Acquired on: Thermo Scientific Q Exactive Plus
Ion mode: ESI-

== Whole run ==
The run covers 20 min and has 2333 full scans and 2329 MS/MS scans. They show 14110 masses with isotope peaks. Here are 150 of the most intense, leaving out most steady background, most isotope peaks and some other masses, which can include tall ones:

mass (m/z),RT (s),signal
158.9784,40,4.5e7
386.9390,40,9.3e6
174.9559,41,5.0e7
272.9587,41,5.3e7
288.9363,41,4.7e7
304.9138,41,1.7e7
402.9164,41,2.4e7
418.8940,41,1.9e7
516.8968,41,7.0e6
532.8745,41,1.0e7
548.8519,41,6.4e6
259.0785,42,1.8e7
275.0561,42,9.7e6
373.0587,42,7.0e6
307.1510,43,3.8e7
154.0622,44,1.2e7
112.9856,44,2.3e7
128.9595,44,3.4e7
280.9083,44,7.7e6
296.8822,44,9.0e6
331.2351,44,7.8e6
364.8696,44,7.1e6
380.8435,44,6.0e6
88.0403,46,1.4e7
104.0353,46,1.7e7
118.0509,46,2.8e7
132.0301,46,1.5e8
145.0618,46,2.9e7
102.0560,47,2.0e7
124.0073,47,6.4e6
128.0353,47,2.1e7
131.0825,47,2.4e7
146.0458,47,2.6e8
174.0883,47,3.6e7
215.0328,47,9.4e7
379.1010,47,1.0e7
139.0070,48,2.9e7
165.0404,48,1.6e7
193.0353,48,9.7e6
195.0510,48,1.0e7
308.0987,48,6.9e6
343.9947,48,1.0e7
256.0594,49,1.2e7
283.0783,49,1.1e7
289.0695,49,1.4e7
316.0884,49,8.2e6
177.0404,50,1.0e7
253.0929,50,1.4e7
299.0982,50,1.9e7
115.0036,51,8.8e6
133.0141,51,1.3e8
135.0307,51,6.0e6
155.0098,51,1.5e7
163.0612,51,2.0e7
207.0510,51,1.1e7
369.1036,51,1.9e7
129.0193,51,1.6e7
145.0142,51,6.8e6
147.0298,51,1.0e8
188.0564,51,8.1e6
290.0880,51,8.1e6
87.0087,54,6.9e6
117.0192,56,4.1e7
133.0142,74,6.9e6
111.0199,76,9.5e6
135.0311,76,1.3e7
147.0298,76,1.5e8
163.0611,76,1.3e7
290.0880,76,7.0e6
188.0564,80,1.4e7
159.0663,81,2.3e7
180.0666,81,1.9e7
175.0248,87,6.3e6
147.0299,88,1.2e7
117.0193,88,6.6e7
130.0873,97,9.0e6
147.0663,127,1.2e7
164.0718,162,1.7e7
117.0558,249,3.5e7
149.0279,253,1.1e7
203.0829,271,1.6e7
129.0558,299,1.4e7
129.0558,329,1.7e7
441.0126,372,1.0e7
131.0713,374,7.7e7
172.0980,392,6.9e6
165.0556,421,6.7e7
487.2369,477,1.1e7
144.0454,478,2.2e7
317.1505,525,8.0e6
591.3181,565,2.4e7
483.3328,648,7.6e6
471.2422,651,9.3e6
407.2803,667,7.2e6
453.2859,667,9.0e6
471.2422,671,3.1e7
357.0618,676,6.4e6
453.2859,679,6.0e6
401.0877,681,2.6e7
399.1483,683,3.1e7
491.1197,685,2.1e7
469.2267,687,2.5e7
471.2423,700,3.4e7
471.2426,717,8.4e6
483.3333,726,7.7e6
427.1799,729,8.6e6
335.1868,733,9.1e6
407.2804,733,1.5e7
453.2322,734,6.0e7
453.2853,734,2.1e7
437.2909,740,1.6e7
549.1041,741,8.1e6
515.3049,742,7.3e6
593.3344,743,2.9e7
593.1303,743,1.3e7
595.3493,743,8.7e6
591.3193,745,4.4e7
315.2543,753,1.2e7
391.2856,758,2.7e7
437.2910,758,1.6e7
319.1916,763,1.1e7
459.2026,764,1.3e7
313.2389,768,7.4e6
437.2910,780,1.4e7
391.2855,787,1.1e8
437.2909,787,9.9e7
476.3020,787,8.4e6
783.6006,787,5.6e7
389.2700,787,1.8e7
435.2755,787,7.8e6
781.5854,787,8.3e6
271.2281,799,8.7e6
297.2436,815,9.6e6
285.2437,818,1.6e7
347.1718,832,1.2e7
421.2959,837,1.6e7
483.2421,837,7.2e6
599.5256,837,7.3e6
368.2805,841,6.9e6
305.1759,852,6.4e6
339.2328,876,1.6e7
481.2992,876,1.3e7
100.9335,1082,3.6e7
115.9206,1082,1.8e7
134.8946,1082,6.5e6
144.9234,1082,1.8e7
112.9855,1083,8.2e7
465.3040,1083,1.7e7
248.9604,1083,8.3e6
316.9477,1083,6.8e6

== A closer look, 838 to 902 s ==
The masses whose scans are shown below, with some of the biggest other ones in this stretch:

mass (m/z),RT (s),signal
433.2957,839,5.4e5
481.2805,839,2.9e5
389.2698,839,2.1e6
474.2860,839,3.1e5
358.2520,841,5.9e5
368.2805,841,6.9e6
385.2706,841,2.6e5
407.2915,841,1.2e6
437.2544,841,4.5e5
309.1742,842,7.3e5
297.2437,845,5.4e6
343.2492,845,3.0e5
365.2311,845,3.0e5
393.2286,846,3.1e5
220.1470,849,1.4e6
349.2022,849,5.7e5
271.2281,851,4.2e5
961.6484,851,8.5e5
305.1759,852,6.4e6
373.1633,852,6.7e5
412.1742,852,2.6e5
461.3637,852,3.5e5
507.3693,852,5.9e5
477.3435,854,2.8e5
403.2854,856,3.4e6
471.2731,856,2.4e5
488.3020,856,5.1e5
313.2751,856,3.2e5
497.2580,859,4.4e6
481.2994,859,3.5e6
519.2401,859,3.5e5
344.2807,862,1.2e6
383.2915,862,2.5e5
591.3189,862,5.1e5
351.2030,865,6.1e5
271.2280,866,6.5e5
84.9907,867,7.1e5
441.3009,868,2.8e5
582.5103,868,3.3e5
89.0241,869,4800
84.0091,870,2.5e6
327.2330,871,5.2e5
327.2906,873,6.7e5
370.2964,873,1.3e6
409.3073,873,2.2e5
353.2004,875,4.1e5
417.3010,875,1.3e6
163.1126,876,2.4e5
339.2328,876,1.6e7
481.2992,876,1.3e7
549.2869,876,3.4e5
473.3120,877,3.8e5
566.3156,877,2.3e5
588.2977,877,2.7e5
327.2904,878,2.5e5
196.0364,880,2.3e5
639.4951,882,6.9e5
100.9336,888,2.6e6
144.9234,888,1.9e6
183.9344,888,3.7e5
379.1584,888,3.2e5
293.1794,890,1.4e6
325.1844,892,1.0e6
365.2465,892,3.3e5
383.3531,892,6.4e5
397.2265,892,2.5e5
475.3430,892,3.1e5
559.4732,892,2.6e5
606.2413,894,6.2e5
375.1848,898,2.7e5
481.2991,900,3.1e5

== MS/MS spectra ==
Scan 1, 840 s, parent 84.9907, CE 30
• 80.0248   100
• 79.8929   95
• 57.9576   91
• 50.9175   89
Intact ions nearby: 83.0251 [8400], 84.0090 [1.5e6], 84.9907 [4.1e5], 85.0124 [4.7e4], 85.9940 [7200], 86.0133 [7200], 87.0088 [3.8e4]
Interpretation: Reads as inorganic or metal-containing ion. Estimated probability 0.65.

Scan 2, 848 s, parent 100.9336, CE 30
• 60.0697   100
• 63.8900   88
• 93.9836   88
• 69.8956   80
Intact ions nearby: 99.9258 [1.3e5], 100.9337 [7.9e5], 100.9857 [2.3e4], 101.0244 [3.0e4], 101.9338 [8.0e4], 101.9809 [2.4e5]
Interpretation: Reads as inorganic or metal-containing ion. Estimated probability 0.65.

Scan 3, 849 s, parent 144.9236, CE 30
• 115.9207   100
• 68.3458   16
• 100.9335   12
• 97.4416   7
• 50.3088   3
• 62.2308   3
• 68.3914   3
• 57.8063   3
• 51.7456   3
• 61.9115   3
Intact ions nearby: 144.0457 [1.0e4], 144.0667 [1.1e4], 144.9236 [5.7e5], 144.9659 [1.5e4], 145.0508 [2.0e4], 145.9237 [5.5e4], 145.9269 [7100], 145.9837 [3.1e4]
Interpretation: Likely iron adduct ion: FeC2HO4-. This scan alone may not settle the call. Estimated probability 0.94.

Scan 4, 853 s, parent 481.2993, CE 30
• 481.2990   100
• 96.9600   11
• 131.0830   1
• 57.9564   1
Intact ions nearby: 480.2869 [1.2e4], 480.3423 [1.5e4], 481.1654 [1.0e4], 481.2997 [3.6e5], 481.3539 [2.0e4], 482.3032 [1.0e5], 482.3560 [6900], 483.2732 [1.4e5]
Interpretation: Ion C27H45O5S-, likely [M-H]- of C27H46O5S; structure open. Estimated probability 0.79. Class: Steroids and steroid derivatives.
Structure candidates for C27H46O5S [M-H]-, most likely first: larsucosterol, CC(CCCC(C)(C)O)C1CCC2C3CC=C4CC(OS(=O)(=O)O)CCC4(C)C3CCC12C 34% | hydroxycholesterol 24-sulfate, CC(C)C(CCC(C)C1CCC2C3CC=C4CC(O)CCC4(C)C3CCC12C)OS(=O)(=O)O 7% | hydroxycholesterol 3-sulfate, CC(C)C(O)CCC(C)C1CCC2C3CC=C4CC(OS(=O)(=O)O)CCC4(C)C3CCC12C 7% | CC(C)CCCC(C)C1CCC2C3CC=C4CC(O)(OS(=O)(=O)O)CCC4(C)C3CCC12C 4% | CC(C)CCCC(C)C1CCC2C3CC=C4CC(OS(=O)(=O)O)CC(O)C4(C)C3CCC12C 3% | none of these 45%

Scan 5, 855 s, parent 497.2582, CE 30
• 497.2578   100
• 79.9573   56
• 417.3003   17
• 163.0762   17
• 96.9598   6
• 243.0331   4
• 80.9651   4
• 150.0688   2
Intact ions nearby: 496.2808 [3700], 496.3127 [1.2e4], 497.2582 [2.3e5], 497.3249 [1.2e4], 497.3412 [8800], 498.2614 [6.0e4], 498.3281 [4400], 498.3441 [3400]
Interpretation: Ion C26H41O7S-, likely [M-H]- of C26H42O7S; structure open. Estimated probability 1.00.
Structure candidates for C26H42O7S [M-H]-, most likely first: Cc1c(C)c2c(c(C)c1OS(=O)(=O)O)CCC(C)(CCCC(C)CCCC(C)CCC(=O)O)O2 (in silico) 21% | none of these 79%

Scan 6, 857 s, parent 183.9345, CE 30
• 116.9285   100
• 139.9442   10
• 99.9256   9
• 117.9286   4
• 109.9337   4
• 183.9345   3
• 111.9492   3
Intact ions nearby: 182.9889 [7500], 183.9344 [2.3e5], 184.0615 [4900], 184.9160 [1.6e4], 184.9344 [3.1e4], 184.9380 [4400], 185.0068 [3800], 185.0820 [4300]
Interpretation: Reads as inorganic or metal-containing ion. Estimated probability 0.80.

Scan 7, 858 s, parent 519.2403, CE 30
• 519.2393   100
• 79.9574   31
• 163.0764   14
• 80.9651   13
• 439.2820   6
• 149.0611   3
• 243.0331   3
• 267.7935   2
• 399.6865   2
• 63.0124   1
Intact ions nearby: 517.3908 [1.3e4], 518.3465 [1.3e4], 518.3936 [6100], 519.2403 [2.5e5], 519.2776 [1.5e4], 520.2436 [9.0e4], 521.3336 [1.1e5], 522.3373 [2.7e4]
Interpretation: Comes out with scan 5, and the two masses fit one molecule, C26H42O7S, as [M-H]- there and [M+Na-2H]- here. The ion is then C26H40NaO7S-.

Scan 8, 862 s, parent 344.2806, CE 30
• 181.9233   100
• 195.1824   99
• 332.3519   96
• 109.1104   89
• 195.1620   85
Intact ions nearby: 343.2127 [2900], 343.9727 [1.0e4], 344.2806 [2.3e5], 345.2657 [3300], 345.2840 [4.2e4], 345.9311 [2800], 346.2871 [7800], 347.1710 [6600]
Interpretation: Tentative composition C19H38NO4-. Much of the strong signal is not assigned to this ion.

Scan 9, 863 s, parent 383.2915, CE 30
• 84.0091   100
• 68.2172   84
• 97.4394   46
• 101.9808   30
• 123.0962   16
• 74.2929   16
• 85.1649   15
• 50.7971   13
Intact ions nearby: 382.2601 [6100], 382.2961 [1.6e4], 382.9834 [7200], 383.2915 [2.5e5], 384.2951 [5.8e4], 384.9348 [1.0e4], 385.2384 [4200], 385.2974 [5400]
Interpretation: Tentative composition C21H39N2O4-. Much of the strong signal is not assigned to this ion.

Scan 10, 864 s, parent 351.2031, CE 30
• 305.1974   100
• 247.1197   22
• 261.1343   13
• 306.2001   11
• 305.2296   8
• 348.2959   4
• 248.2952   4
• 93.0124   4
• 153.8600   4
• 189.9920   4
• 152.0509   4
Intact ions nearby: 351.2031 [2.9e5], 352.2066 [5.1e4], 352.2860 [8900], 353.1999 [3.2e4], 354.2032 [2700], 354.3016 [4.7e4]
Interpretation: Mass differences fit CH2O2 to 305.1974. Ranked ion formulas (unconfirmed): C16H31O8-, score 0.60; C17H27N4O4-, score 0.24; C17H35O3S2-, score 0.16.

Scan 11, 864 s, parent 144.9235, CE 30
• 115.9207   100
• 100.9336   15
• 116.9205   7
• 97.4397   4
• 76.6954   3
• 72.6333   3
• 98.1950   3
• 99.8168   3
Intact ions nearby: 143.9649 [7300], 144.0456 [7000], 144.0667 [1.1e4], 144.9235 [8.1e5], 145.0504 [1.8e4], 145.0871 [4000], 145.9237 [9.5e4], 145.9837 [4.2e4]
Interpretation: Reads as inorganic or metal-containing ion. This scan alone may not settle the call. Estimated probability 0.78.

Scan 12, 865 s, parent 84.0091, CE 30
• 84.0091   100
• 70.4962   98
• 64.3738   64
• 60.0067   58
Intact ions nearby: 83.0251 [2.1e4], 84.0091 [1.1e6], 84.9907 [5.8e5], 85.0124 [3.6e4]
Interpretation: Tentative composition C3H2NO2-. May be an in-source fragment. Much of the strong signal is not assigned to this ion.

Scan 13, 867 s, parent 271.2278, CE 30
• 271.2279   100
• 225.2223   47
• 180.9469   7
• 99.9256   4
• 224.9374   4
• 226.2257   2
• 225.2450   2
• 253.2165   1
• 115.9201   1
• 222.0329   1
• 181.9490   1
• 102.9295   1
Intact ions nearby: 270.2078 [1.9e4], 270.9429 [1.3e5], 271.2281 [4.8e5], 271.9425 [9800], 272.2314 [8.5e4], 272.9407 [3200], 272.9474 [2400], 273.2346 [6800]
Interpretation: Mass differences fit CH2O2 to 225.2223. Tentative composition C16H31O3-. May be an in-source fragment. Estimated probability 0.82.

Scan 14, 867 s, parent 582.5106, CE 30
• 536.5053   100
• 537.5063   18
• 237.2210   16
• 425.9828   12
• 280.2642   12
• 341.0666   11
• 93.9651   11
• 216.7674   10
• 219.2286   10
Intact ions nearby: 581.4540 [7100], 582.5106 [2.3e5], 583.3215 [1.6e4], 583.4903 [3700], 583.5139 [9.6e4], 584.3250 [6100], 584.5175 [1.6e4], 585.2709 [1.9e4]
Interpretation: The ion is C35H68NO5-. Estimated probability 1.00. Class: Sphingolipids.

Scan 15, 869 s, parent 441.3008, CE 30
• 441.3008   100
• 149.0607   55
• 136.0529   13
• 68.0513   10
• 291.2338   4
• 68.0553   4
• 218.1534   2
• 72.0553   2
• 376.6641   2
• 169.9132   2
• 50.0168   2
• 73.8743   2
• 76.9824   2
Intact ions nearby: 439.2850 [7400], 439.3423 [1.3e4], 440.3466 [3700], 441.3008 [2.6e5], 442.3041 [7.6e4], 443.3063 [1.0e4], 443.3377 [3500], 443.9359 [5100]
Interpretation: Ion C28H41O4-, likely [M-H]- of C28H42O4; structure open. Estimated probability 0.96. Class: Prenol lipids.
Structure candidates for C28H42O4 [M-H]-, most likely first: atomaric acid, COc1cc(C)c(O)c(CC2(C)C(C)CCC3(C)C(CCC(=O)O)C(=C(C)C)CCC23)c1 21% | CC(=CCCC(C)=CCCC1(C)CCc2c(C)c(O)cc(C)c2O1)CCC=C(CO)CO 6% | CC(=CCCC1(C)CCc2c(C)c(O)cc(C)c2O1)CCC=C(C)CCCC(C)C(=O)O 4% | CC(=CCCC(C)=CCCC1(C)CCc2cc(O)c(C)c(C)c2O1)CCC=C(CO)CO 4% | none of these 65%

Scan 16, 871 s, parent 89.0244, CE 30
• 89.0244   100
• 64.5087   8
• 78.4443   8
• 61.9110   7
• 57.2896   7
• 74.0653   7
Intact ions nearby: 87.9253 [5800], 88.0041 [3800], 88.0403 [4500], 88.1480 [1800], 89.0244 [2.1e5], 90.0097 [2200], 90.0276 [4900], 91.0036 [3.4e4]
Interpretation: Tentative composition C3H5O3-. May be an in-source fragment.

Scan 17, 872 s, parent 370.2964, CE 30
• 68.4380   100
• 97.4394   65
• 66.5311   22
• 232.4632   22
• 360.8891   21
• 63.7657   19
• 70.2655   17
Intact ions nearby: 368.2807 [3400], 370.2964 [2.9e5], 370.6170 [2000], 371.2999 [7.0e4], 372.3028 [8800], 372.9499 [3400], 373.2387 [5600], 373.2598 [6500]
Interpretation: Tentative composition C21H40NO4-. This scan alone may not settle the call. Much of the strong signal is not assigned to this ion.

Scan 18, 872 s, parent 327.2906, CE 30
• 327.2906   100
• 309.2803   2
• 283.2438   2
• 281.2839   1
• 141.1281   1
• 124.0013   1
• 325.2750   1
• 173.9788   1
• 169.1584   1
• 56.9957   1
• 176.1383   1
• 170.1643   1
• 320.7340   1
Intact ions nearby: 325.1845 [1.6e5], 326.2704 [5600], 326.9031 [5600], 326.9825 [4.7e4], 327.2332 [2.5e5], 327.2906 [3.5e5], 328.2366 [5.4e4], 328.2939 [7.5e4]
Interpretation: Mass differences fit H2O to 309.2803, CH2O2 to 281.2839. The ion is C20H39O3-.

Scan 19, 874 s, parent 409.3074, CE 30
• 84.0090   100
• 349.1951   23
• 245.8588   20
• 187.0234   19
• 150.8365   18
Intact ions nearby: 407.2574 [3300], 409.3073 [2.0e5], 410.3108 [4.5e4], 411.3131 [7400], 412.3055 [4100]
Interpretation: Ranked ion formulas (unconfirmed): C23H41N2O4-, score 0.19.

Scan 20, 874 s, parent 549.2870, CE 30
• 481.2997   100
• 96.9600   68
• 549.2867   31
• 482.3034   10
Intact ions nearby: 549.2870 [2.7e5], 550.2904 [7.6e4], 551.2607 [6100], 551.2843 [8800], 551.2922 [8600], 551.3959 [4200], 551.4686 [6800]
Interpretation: Tentative composition C28H46NaO7S-. Another ion of the same compound would help confirm this. Estimated probability 0.55.

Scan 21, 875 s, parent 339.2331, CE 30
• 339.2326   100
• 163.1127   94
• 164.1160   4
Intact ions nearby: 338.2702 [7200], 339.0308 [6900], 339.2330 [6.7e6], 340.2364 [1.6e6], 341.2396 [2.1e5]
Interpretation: Likely 2,2`-Methylenebis(6-tert-butyl-p-cresol), Cc1cc(Cc2cc(C)cc(C(C)(C)C)c2O)c(O)c(C(C)(C)C)c1 (C23H32O2, [M-H]-). Estimated probability 0.88. Class: Benzene and substituted derivatives.
Structure candidates for C23H32O2 [M-H]-, most likely first: 2,2`-Methylenebis(6-tert-butyl-p-cresol), Cc1cc(Cc2cc(C)cc(C(C)(C)C)c2O)c(O)c(C(C)(C)C)c1 88% | none of these 12%

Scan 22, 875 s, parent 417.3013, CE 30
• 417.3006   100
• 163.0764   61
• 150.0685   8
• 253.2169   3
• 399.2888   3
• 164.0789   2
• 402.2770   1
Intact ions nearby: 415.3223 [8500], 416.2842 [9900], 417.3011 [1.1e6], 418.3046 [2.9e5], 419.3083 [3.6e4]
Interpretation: Tentatively 11'-Carboxy-alpha-chromanol, Cc1c(C)c2c(c(C)c1O)CCC(C)(CCCC(C)CCCC(C)CCC(=O)O)O2 or a related isomer (C26H42O4, [M-H]-). Estimated probability 0.51.

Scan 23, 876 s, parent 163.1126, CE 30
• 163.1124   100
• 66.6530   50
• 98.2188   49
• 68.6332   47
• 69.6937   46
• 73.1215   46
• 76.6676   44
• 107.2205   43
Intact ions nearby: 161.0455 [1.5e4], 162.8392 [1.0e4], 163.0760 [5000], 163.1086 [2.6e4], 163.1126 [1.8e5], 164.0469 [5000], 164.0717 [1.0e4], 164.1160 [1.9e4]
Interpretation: Elutes with scan 21, which has this ion among its fragments, so it may be a piece formed before the scan. Going by this scan only: The ion is C11H15O-. May be an in-source fragment. Much of the strong signal is not assigned to this ion.

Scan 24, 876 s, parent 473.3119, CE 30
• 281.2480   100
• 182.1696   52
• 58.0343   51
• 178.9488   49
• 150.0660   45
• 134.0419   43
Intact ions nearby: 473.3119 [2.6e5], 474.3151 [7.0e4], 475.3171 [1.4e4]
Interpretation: Tentatively Sorbitan monooleate, CCCCCCCCC=CCCCCCCCC(=O)OCC(O)C1OCC(O)C1O or a related isomer (C24H44O6, [M+HCOO]-). Much of the strong signal is not assigned to this ion.

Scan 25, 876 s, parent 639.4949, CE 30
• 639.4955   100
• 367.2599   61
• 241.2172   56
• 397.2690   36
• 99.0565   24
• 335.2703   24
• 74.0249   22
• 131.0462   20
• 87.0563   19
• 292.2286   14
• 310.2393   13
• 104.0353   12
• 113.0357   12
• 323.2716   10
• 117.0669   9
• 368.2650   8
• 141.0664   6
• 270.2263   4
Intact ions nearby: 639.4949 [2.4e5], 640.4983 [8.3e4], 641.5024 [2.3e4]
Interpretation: Ion C36H67N2O7-, likely [M-H]- of C36H68N2O7; structure open. Estimated probability 1.00. Class: Carboxylic acids and derivatives.
Structure candidates for C36H68N2O7 [M-H]-, most likely first: CC(C)CCCCCCCCCCCC(=O)OC(CCCCCCCCCCC(C)C)CC(=O)NCC(=O)NC(CO)C(=O)O 24% | NAGlySer 15:0/16:0, CCCCCCCCCCCCCCC(=O)OC(CCCCCCCC)CCCCCCC(=O)NCC(=O)NC(CO)C(=O)O 16% | Topostin D (D640), CCCCCCCCCCCCCC(CC(=O)NCC(=O)NC(CO)C(=O)O)OC(=O)CCCCCCCCCCCC(C)C 8% | none of these 52%

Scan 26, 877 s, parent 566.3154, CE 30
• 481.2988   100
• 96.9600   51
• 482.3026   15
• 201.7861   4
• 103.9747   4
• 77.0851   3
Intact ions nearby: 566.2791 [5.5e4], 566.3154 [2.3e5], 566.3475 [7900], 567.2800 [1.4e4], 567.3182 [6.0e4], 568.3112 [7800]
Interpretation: Ranked ion formulas (unconfirmed): C30H48NO7S-, score 0.76. If right, neutral C30H49NO7S, [M-H]-.

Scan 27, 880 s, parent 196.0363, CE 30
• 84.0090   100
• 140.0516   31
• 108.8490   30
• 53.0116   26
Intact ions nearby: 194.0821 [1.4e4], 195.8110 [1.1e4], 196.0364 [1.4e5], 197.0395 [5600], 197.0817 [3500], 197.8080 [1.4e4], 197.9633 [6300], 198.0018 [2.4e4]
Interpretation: Tentative composition C7H6N3O4-. Estimated probability 0.79.
Structure candidates for C7H7N3O4 [M-H]-, most likely first: nihydrazone, CC(=O)NN=Cc1ccc([N+](=O)[O-])o1 28% | 4-amino-2,6-dinitrotoluene, Cc1c([N+](=O)[O-])cc(N)cc1[N+](=O)[O-] 4% | none of these 68%

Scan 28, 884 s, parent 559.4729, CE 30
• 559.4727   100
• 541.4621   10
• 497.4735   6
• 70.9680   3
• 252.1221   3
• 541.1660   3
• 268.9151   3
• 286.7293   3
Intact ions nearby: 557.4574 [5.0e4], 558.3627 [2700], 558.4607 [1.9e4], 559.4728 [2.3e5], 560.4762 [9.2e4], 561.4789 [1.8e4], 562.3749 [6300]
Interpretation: The ion is C36H63O4-. Estimated probability 0.95.

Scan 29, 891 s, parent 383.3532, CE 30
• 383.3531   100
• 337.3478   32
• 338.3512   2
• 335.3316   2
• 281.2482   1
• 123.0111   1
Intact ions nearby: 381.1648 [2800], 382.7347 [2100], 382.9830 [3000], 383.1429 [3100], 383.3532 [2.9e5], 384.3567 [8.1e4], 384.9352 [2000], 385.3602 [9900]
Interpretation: The ion is C24H47O3-. Estimated probability 1.00. Class: Fatty Acyls.

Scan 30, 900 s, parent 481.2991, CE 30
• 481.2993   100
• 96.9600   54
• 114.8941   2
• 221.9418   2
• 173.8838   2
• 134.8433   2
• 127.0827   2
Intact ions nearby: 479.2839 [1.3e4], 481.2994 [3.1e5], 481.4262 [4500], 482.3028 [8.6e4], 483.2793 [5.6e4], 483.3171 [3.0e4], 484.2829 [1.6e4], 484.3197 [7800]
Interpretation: Ion C27H45O5S-, likely [M-H]- of C27H46O5S; structure open. Estimated probability 0.96. Class: Steroids and steroid derivatives.
Structure candidates for C27H46O5S [M-H]-, most likely first: larsucosterol, CC(CCCC(C)(C)O)C1CCC2C3CC=C4CC(OS(=O)(=O)O)CCC4(C)C3CCC12C 44% | hydroxycholesterol 24-sulfate, CC(C)C(CCC(C)C1CCC2C3CC=C4CC(O)CCC4(C)C3CCC12C)OS(=O)(=O)O 8% | hydroxycholesterol 3-sulfate, CC(C)C(O)CCC(C)C1CCC2C3CC=C4CC(OS(=O)(=O)O)CCC4(C)C3CCC12C 7% | 26-hydroxycholesterol 3-sulfate, CC(CO)CCCC(C)C1CCC2C3CC=C4CC(OS(=O)(=O)O)CCC4(C)C3CCC12C 3% | CC(CCCC(C)C1CCC2C3CC=C4CCCCC4(C)C3CCC12C)C(O)OS(=O)(=O)O 3% | none of these 35%

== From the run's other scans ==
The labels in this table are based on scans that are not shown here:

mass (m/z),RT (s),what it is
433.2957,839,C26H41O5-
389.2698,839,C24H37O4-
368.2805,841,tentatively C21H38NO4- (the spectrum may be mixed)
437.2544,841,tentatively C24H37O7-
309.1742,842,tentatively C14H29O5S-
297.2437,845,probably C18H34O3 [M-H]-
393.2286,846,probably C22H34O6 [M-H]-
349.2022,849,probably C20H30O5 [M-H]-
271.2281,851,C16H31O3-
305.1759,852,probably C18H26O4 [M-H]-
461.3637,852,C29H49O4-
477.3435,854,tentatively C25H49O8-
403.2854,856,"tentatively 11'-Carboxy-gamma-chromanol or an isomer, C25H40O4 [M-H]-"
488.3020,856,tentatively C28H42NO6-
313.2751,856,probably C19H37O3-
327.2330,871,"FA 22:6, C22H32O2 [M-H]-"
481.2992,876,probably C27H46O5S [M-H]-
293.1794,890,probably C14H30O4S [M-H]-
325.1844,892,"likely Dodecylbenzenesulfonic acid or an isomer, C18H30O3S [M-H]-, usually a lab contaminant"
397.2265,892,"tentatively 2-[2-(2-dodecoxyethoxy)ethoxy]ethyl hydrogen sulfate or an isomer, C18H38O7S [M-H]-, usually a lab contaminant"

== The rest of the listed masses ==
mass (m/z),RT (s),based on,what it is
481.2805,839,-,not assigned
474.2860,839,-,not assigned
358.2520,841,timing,probably [M+Cl]- of the molecule that gives 368.2805 (tentatively C20H37NO2)
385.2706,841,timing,probably [M+NO3]- of the molecule that gives 368.2805 (tentatively C20H37NO2)
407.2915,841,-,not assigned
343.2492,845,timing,probably [M+HCOO]- of the molecule that gives 297.2437 (C18H34O3)
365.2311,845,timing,probably [M-H+HCOONa]- of the molecule that gives 297.2437 (C18H34O3)
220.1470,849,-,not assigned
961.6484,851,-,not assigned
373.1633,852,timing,probably [M-H+HCOONa]- of the molecule that gives 305.1759 (C18H26O4)
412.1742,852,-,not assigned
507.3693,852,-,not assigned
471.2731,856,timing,probably [M-H+HCOONa]- of the molecule that gives 403.2854 (tentatively 11'-Carboxy-gamma-chromanol or an isomer)
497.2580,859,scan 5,probably C26H42O7S [M-H]-
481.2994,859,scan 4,probably C27H46O5S [M-H]-
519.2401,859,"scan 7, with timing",probably [M+Na-2H]- of the molecule that gives 497.2580 (C26H42O7S)
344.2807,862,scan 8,tentatively C19H38NO4- (the spectrum may be mixed)
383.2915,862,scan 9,tentatively C21H39N2O4- (the spectrum may be mixed)
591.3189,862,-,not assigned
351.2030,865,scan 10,not assigned
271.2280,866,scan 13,tentatively C16H31O3-
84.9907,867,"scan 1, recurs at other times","probably an inorganic or metal-containing ion (perhaps background, or a peak's tail)"
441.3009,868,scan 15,probably C28H42O4 [M-H]-
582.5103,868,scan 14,C35H68NO5-
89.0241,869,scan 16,tentatively C3H5O3-
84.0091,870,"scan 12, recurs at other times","tentatively C3H2NO2- (the spectrum may be mixed) (perhaps background, or a peak's tail)"
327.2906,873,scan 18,probably C20H39O3-
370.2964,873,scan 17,tentatively C21H40NO4- (the spectrum may be mixed)
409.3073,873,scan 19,not assigned
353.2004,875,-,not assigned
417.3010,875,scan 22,"tentatively 11'-Carboxy-alpha-chromanol or an isomer, C26H42O4 [M-H]-"
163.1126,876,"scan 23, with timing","C11H15O-, probably an in-source fragment of the molecule that gives 339.2328 (likely 2,2`-Methylenebis(6-tert-butyl-p-cresol)), usually a lab contaminant"
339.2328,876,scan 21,"likely 2,2`-Methylenebis(6-tert-butyl-p-cresol), C23H32O2 [M-H]-, usually a lab contaminant"
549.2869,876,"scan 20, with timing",probably [M-H+HCOONa]- of the molecule that gives 481.2992 (C27H46O5S)
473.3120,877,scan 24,"tentatively Sorbitan monooleate or an isomer, C24H44O6 [M+HCOO]- (the spectrum may be mixed), usually a lab contaminant"
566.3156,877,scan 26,not assigned
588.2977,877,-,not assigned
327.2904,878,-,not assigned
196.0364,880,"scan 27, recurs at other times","tentatively C7H6N3O4- (perhaps background, or a peak's tail)"
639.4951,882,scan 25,probably C36H68N2O7 [M-H]-
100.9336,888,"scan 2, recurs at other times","probably an inorganic or metal-containing ion (perhaps background, or a peak's tail)"
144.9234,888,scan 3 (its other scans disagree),probably an iron adduct ion
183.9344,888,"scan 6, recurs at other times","probably an inorganic or metal-containing ion (perhaps background, or a peak's tail)"
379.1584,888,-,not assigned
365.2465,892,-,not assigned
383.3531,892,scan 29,C24H47O3-
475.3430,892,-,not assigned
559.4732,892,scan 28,C36H63O4-
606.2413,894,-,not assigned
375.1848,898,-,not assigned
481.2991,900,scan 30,probably C27H46O5S [M-H]-

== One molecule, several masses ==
- At 841 s, 3 masses probably come from one molecule, C20H37NO2: 368.2805 [M+HCOO]-, 358.2520 [M+Cl]- and 385.2706 [M+NO3]-.
- At 845 s, 3 masses probably come from one molecule, C18H34O3: 297.2437 [M-H]-, 343.2492 [M+HCOO]- and 365.2311 [M-H+HCOONa]-.
- At 852 s, 2 masses probably come from one molecule, C18H26O4: 305.1759 [M-H]- and 373.1633 [M-H+HCOONa]-.
- At 856 s, 2 masses probably come from one molecule, tentatively 11'-Carboxy-gamma-chromanol or an isomer (C25H40O4): 403.2854 [M-H]- and 471.2731 [M-H+HCOONa]-.
- At 859 s, 2 masses probably come from one molecule, C26H42O7S: 497.2580 [M-H]- and 519.2401 [M+Na-2H]-.
- At 876 s, 2 masses probably come from one molecule, likely 2,2`-Methylenebis(6-tert-butyl-p-cresol) (C23H32O2), usually a lab contaminant: 339.2328 [M-H]- and 163.1126 fragment.
- At 876 s, 2 masses probably come from one molecule, C27H46O5S: 481.2992 [M-H]- and 549.2869 [M-H+HCOONa]-.